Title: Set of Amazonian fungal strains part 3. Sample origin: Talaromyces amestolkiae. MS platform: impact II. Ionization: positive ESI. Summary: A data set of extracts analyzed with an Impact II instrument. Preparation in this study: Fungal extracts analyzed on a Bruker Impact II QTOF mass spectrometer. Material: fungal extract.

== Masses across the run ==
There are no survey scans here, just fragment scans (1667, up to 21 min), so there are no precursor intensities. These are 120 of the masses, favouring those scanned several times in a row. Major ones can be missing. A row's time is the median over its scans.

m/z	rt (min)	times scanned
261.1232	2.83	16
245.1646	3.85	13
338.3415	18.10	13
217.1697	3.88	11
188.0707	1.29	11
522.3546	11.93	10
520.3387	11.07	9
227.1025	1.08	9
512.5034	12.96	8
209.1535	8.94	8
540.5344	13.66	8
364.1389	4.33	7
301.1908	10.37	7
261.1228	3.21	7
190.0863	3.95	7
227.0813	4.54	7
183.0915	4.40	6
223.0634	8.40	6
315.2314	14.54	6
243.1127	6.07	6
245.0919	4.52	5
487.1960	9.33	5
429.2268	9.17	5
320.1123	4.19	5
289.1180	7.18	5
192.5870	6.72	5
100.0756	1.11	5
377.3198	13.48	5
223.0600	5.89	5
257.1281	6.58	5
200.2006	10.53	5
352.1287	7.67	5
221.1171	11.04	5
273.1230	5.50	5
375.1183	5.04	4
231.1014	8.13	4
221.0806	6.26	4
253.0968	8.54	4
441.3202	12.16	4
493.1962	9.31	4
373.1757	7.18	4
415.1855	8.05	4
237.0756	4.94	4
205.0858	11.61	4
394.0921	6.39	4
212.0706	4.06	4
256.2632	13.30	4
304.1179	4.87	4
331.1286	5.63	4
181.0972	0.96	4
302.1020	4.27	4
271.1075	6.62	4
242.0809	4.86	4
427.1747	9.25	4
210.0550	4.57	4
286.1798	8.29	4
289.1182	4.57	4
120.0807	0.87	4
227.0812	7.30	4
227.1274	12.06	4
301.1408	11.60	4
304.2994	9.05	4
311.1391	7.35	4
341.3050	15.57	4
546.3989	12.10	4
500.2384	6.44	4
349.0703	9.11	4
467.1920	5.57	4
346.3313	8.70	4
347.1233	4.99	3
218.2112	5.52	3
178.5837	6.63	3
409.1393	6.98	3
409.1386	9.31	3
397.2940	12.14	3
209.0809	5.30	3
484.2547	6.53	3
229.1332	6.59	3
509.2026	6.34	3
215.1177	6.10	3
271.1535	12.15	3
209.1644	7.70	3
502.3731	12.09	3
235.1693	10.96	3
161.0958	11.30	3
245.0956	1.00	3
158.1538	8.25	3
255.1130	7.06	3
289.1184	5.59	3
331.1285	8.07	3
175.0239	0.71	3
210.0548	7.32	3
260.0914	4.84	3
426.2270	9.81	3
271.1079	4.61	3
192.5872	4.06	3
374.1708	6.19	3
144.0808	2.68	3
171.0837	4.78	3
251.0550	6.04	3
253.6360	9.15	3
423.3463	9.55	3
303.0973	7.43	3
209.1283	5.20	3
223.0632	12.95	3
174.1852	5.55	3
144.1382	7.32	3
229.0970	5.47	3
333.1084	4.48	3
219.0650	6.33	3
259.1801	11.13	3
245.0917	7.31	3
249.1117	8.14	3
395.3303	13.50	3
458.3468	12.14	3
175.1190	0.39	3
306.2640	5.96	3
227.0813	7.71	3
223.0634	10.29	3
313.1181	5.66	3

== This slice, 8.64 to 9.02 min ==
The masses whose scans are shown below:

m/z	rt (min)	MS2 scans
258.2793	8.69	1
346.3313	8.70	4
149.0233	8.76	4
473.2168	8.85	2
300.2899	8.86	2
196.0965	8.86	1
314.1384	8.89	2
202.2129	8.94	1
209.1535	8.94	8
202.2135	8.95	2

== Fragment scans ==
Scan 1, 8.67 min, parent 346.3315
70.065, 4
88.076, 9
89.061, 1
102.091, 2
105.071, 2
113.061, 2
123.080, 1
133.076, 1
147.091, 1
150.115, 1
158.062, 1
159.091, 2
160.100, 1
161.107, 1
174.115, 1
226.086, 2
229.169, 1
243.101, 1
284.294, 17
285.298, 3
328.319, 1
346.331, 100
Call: Likely formula C20H43NO3 ([M+H]+, ion C20H44NO3+).
Chance of each structure for C20H43NO3 [M+H]+: 2-[2-(2-hydroxyethoxy)ethyl-tetradecylamino]ethanol, CCCCCCCCCCCCCCN(CCO)CCOCCO: 0.21; other: 0.79
Assigned peaks: 70.065 C4H8N+; 88.076 C4H10NO+; 102.091 C5H12NO+; 105.071 C8H9+; 123.080 C8H11O+; 284.294 C18H38NO+ (loss of C2H6O2); 346.331 C20H44NO3+ precursor

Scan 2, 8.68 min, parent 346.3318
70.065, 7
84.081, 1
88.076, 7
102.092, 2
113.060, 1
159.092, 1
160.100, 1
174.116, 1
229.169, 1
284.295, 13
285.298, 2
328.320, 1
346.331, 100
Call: [M+H]+ of C20H43NO3; a weak lead is 2-[2-(2-hydroxyethoxy)ethyl-tetradecylamino]ethanol, CCCCCCCCCCCCCCN(CCO)CCOCCO or something close to it.
Assigned peaks: 70.065 C4H8N+; 84.081 C5H10N+; 88.076 C4H10NO+; 113.060 C6H9O2+; 284.295 C18H38NO+ (loss of C2H6O2); 328.320 C20H42NO2+ (loss of H2O); 346.331 C20H44NO3+ precursor

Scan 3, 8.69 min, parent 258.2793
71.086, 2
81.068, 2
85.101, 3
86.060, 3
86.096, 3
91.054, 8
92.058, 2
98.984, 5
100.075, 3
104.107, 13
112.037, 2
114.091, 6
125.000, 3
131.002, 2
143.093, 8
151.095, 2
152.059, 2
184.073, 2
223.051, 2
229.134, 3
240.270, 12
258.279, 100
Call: Ion formula probably C16H36NO+.

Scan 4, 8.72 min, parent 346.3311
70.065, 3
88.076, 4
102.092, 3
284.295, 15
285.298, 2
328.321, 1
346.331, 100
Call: [M+H]+ of C20H43NO3; a weak lead is 2-[2-(2-hydroxyethoxy)ethyl-tetradecylamino]ethanol, CCCCCCCCCCCCCCN(CCO)CCOCCO or something close to it.
Assigned peaks: 70.065 C4H8N+; 88.076 C4H10NO+; 102.092 C5H12NO+; 284.295 C18H38NO+ (loss of C2H6O2); 328.321 C20H42NO2+ (loss of H2O); 346.331 C20H44NO3+ precursor

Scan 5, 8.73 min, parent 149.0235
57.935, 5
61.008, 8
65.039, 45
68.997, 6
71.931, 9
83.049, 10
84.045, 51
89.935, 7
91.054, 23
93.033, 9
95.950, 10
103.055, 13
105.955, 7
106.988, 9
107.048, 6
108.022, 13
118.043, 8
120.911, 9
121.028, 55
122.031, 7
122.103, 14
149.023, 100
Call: Composition C8H5O3+; not identified further.

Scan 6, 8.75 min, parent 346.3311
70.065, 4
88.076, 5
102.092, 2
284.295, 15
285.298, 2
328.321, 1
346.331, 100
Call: [M+H]+ of C20H43NO3; a weak lead is 2-[2-(2-hydroxyethoxy)ethyl-tetradecylamino]ethanol, CCCCCCCCCCCCCCN(CCO)CCOCCO or something close to it.
Assigned peaks: 70.065 C4H8N+; 88.076 C4H10NO+; 102.092 C5H12NO+; 284.295 C18H38NO+ (loss of C2H6O2); 328.321 C20H42NO2+ (loss of H2O); 346.331 C20H44NO3+ precursor

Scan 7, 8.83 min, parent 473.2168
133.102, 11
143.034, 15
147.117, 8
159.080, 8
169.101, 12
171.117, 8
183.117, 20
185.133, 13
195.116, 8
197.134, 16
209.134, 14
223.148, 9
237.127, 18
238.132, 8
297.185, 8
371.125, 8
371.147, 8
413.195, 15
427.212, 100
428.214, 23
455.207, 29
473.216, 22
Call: Likely formula C26H32O8 ([M+H]+, ion C26H33O8+).
Assigned peaks: 133.102 C10H13+; 143.034 C6H7O4+; 147.117 C11H15+; 159.080 C11H11O+; 169.101 C13H13+; 171.117 C13H15+; 183.117 C14H15+; 185.133 C14H17+; 195.116 C15H15+; 209.134 C16H17+; 223.148 C17H19+; 237.127 C17H17O+; 297.185 C20H25O2+; 413.195 C24H29O6+ (loss of C2H4O2); 427.212 C25H31O6+ (loss of CH2O2); 455.207 C26H31O7+ (loss of H2O); 473.216 C26H33O8+ precursor

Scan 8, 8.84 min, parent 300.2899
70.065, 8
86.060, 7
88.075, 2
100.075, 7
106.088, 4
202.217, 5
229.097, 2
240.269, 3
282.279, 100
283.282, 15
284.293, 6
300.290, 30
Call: Composition C18H38NO2+; not identified further.
Assigned peaks: 70.065 C4H8N+; 86.060 C4H8NO+; 100.075 C5H10NO+; 202.217 C12H28NO+ (loss of C6H10O); 282.279 C18H36NO+ (loss of H2O); 300.290 C18H38NO2+ precursor

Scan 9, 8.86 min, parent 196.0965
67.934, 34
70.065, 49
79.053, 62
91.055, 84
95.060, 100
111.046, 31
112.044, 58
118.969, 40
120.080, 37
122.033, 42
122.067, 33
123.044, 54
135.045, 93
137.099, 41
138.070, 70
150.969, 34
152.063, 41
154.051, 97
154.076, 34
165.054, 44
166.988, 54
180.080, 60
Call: Composition C10H14NO3+; not identified further. Some main peaks are unassigned, so the spectrum may be mixed.

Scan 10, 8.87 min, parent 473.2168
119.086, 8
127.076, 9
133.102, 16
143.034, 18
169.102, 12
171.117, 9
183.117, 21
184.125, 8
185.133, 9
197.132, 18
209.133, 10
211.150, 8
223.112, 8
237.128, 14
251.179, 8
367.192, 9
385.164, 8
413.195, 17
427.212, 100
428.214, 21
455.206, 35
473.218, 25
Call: Likely formula C26H32O8 ([M+H]+, ion C26H33O8+).
Assigned peaks: 119.086 C9H11+; 127.076 C7H11O2+; 133.102 C10H13+; 143.034 C6H7O4+; 169.102 C13H13+; 171.117 C13H15+; 183.117 C14H15+; 185.133 C14H17+; 197.132 C15H17+; 209.133 C16H17+; 223.112 C16H15O+; 237.128 C17H17O+; 251.179 C19H23+; 367.192 C23H27O4+; 385.164 C22H25O6+ (loss of C4H8O2); 413.195 C24H29O6+ (loss of C2H4O2); 427.212 C25H31O6+ (loss of CH2O2); 455.206 C26H31O7+ (loss of H2O); 473.218 C26H33O8+ precursor

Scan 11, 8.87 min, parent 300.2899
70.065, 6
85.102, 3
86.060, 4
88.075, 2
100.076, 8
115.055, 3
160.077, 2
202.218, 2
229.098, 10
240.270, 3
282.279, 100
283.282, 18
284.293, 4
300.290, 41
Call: A weak lead: SPB 18:1;O2, C18H37NO2, [M+H]+.
Assigned peaks: 70.065 C4H8N+; 100.076 C5H10NO+; 282.279 C18H36NO+ (loss of H2O); 300.290 C18H38NO2+ precursor

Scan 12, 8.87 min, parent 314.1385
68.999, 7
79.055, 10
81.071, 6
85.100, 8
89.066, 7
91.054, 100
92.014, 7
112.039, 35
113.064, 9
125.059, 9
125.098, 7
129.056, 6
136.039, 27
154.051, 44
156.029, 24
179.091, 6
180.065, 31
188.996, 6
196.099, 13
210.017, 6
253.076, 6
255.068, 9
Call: Likely formula C18H19NO4 ([M+H]+, ion C18H20NO4+).
Assigned peaks: 79.055 C6H7+; 91.054 C7H7+; 112.039 C5H6NO2+; 125.059 C7H9O2+; 136.039 C7H6NO2+; 156.029 C6H6NO4+

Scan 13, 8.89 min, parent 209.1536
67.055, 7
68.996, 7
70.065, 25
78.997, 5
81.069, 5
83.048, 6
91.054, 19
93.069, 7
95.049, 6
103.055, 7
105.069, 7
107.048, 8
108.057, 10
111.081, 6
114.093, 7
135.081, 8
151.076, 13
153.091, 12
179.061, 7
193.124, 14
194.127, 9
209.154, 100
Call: Neutral losses: C4H8 to 153.091. Low-mass fragments fit 151.076 C9H11O2+, 111.081 C7H11O+, 93.069 C7H9+, 91.054 C7H7+, 81.069 C6H9+, 67.055 C5H7+. Commonly read as 91.054 (benzyl or tropylium), though other structures fit. Formula: undetermined. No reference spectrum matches.

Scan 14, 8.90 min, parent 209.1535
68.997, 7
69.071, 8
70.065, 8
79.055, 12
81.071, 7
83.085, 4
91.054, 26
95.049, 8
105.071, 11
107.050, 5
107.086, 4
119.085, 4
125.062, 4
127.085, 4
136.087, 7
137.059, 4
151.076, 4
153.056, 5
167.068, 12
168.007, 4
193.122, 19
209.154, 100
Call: Low-mass fragments fit 136.087 C7H10N3+, 107.086 C8H11+, 95.049 C6H7O+, 91.054 C7H7+, 83.085 C6H11+, 81.071 C6H9+, 79.055 C6H7+. Commonly read as 91.054 (benzyl or tropylium), though other structures fit. Formula: undetermined. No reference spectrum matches.

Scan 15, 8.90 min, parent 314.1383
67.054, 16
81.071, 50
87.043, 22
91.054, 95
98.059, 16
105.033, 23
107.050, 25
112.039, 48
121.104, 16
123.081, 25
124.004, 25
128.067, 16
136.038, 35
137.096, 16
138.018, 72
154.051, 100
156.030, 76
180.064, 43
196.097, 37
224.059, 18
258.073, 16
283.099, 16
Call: Likely formula C18H19NO4 ([M+H]+, ion C18H20NO4+).
Assigned peaks: 67.054 C5H7+; 91.054 C7H7+; 98.059 C5H8NO+; 105.033 C7H5O+; 107.050 C7H7O+; 112.039 C5H6NO2+; 123.081 C8H11O+; 137.096 C9H13O+; 138.018 C6H4NO3+; 154.051 C7H8NO3+; 156.030 C6H6NO4+; 196.097 C10H14NO3+

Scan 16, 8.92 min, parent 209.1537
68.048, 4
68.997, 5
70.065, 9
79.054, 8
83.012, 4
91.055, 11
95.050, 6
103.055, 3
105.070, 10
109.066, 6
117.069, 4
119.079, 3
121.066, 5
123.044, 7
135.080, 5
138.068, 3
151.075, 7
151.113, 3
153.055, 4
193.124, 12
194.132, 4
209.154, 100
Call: Low-mass fragments fit 109.066 C7H9O+, 105.070 C8H9+, 91.055 C7H7+, 79.054 C6H7+. Commonly read as 91.055 (benzyl or tropylium), though other structures fit. Formula: undetermined. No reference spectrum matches.

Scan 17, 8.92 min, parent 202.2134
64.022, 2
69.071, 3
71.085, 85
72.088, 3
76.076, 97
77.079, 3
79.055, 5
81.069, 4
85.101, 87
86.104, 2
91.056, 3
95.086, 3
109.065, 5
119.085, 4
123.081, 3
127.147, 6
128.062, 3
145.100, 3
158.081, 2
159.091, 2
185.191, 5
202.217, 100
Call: Likely formula C12H27NO ([M+H]+, ion C12H28NO+).
Assigned peaks: 71.085 C5H11+; 76.076 C3H10NO+; 81.069 C6H9+; 85.101 C6H13+; 127.147 C9H19+ (loss of C3H9NO); 185.191 C12H25O+ (loss of NH3); 202.217 C12H28NO+ precursor

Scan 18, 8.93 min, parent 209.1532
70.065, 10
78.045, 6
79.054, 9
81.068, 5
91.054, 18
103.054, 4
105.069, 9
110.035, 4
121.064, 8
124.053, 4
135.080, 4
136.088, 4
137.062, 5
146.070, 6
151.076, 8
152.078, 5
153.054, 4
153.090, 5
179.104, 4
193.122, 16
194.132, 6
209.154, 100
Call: Neutral losses: C4H8 to 153.090. Low-mass fragments fit 91.054 C7H7+, 79.054 C6H7+. Commonly read as 91.054 (benzyl or tropylium), though other structures fit. Formula: undetermined. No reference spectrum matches.

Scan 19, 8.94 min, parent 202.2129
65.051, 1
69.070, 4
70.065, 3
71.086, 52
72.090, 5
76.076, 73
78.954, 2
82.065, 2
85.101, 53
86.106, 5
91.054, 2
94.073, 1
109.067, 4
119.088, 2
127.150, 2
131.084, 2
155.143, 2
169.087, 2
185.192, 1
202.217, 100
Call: Formula: undetermined. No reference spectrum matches.

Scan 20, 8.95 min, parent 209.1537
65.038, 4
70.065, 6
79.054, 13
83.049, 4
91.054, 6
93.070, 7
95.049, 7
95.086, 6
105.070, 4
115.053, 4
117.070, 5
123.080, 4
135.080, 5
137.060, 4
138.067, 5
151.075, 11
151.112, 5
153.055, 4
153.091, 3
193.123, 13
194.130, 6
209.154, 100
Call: Neutral losses: C4H8 to 153.091. Low-mass fragments fit 151.112 C10H15O+, 105.070 C8H9+, 95.086 C7H11+, 93.070 C7H9+, 91.054 C7H7+, 79.054 C6H7+, 65.038 C5H5+. Commonly read as 91.054 (benzyl or tropylium), though other structures fit. Formula: undetermined. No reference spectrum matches.

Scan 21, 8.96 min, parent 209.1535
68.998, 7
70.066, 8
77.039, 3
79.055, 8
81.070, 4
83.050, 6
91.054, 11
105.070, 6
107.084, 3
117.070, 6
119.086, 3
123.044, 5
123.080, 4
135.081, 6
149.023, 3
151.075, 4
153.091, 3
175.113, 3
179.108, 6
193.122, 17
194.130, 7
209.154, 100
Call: Neutral losses: C4H8 to 153.091. Low-mass fragments fit 153.091 C9H13O2+, 135.081 C9H11O+, 123.044 C7H7O2+, 119.086 C9H11+, 105.070 C8H9+, 91.054 C7H7+, 81.070 C6H9+, 79.055 C6H7+, 77.039 C6H5+. Commonly read as 91.054 (benzyl or tropylium), though other structures fit. Formula: undetermined. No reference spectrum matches.

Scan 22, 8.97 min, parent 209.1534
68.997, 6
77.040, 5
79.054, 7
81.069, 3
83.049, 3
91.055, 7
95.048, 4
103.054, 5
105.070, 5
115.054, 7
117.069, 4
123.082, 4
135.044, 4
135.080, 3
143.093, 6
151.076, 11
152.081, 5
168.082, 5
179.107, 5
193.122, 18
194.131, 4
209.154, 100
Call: Low-mass fragments fit 105.070 C8H9+, 91.055 C7H7+, 83.049 C5H7O+, 79.054 C6H7+. Commonly read as 91.055 (benzyl or tropylium), though other structures fit. Formula: undetermined. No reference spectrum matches.

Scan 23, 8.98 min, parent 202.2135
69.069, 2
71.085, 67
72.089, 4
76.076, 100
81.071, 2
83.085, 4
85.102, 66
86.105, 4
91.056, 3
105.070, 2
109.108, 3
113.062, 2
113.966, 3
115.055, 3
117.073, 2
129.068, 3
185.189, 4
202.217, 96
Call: Likely formula C12H27NO ([M+H]+, ion C12H28NO+).
Assigned peaks: 71.085 C5H11+; 76.076 C3H10NO+; 85.102 C6H13+; 202.217 C12H28NO+ precursor

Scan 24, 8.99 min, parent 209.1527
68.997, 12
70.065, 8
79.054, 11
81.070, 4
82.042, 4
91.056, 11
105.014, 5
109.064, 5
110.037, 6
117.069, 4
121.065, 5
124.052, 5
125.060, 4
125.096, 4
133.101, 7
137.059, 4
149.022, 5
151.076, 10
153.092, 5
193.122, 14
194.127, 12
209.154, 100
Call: Low-mass fragments fit 153.092 C9H13O2+, 151.076 C9H11O2+, 133.101 C10H13+, 125.060 C7H9O2+, 121.065 C8H9O+, 81.070 C6H9+, 79.054 C6H7+. Formula: undetermined. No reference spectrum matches.

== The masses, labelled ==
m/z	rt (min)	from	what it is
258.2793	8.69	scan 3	tentatively C16H36NO+
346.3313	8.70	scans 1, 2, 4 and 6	tentatively 2-[2-(2-hydroxyethoxy)ethyl-tetradecylamino]ethanol or an isomer, C20H43NO3 [M+H]+, usually a lab contaminant
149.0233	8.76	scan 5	probably C8H5O3+
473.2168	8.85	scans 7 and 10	probably C26H32O8 [M+H]+
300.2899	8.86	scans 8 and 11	tentatively SPB 18:1;O2, C18H37NO2 [M+H]+
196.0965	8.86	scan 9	probably C10H14NO3+ (the spectrum may be mixed)
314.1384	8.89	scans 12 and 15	probably C18H19NO4 [M+H]+
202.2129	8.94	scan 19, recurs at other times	unknown (perhaps background, or a peak's tail)
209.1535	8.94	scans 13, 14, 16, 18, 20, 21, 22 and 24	unknown
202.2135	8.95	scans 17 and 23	probably C12H27NO [M+H]+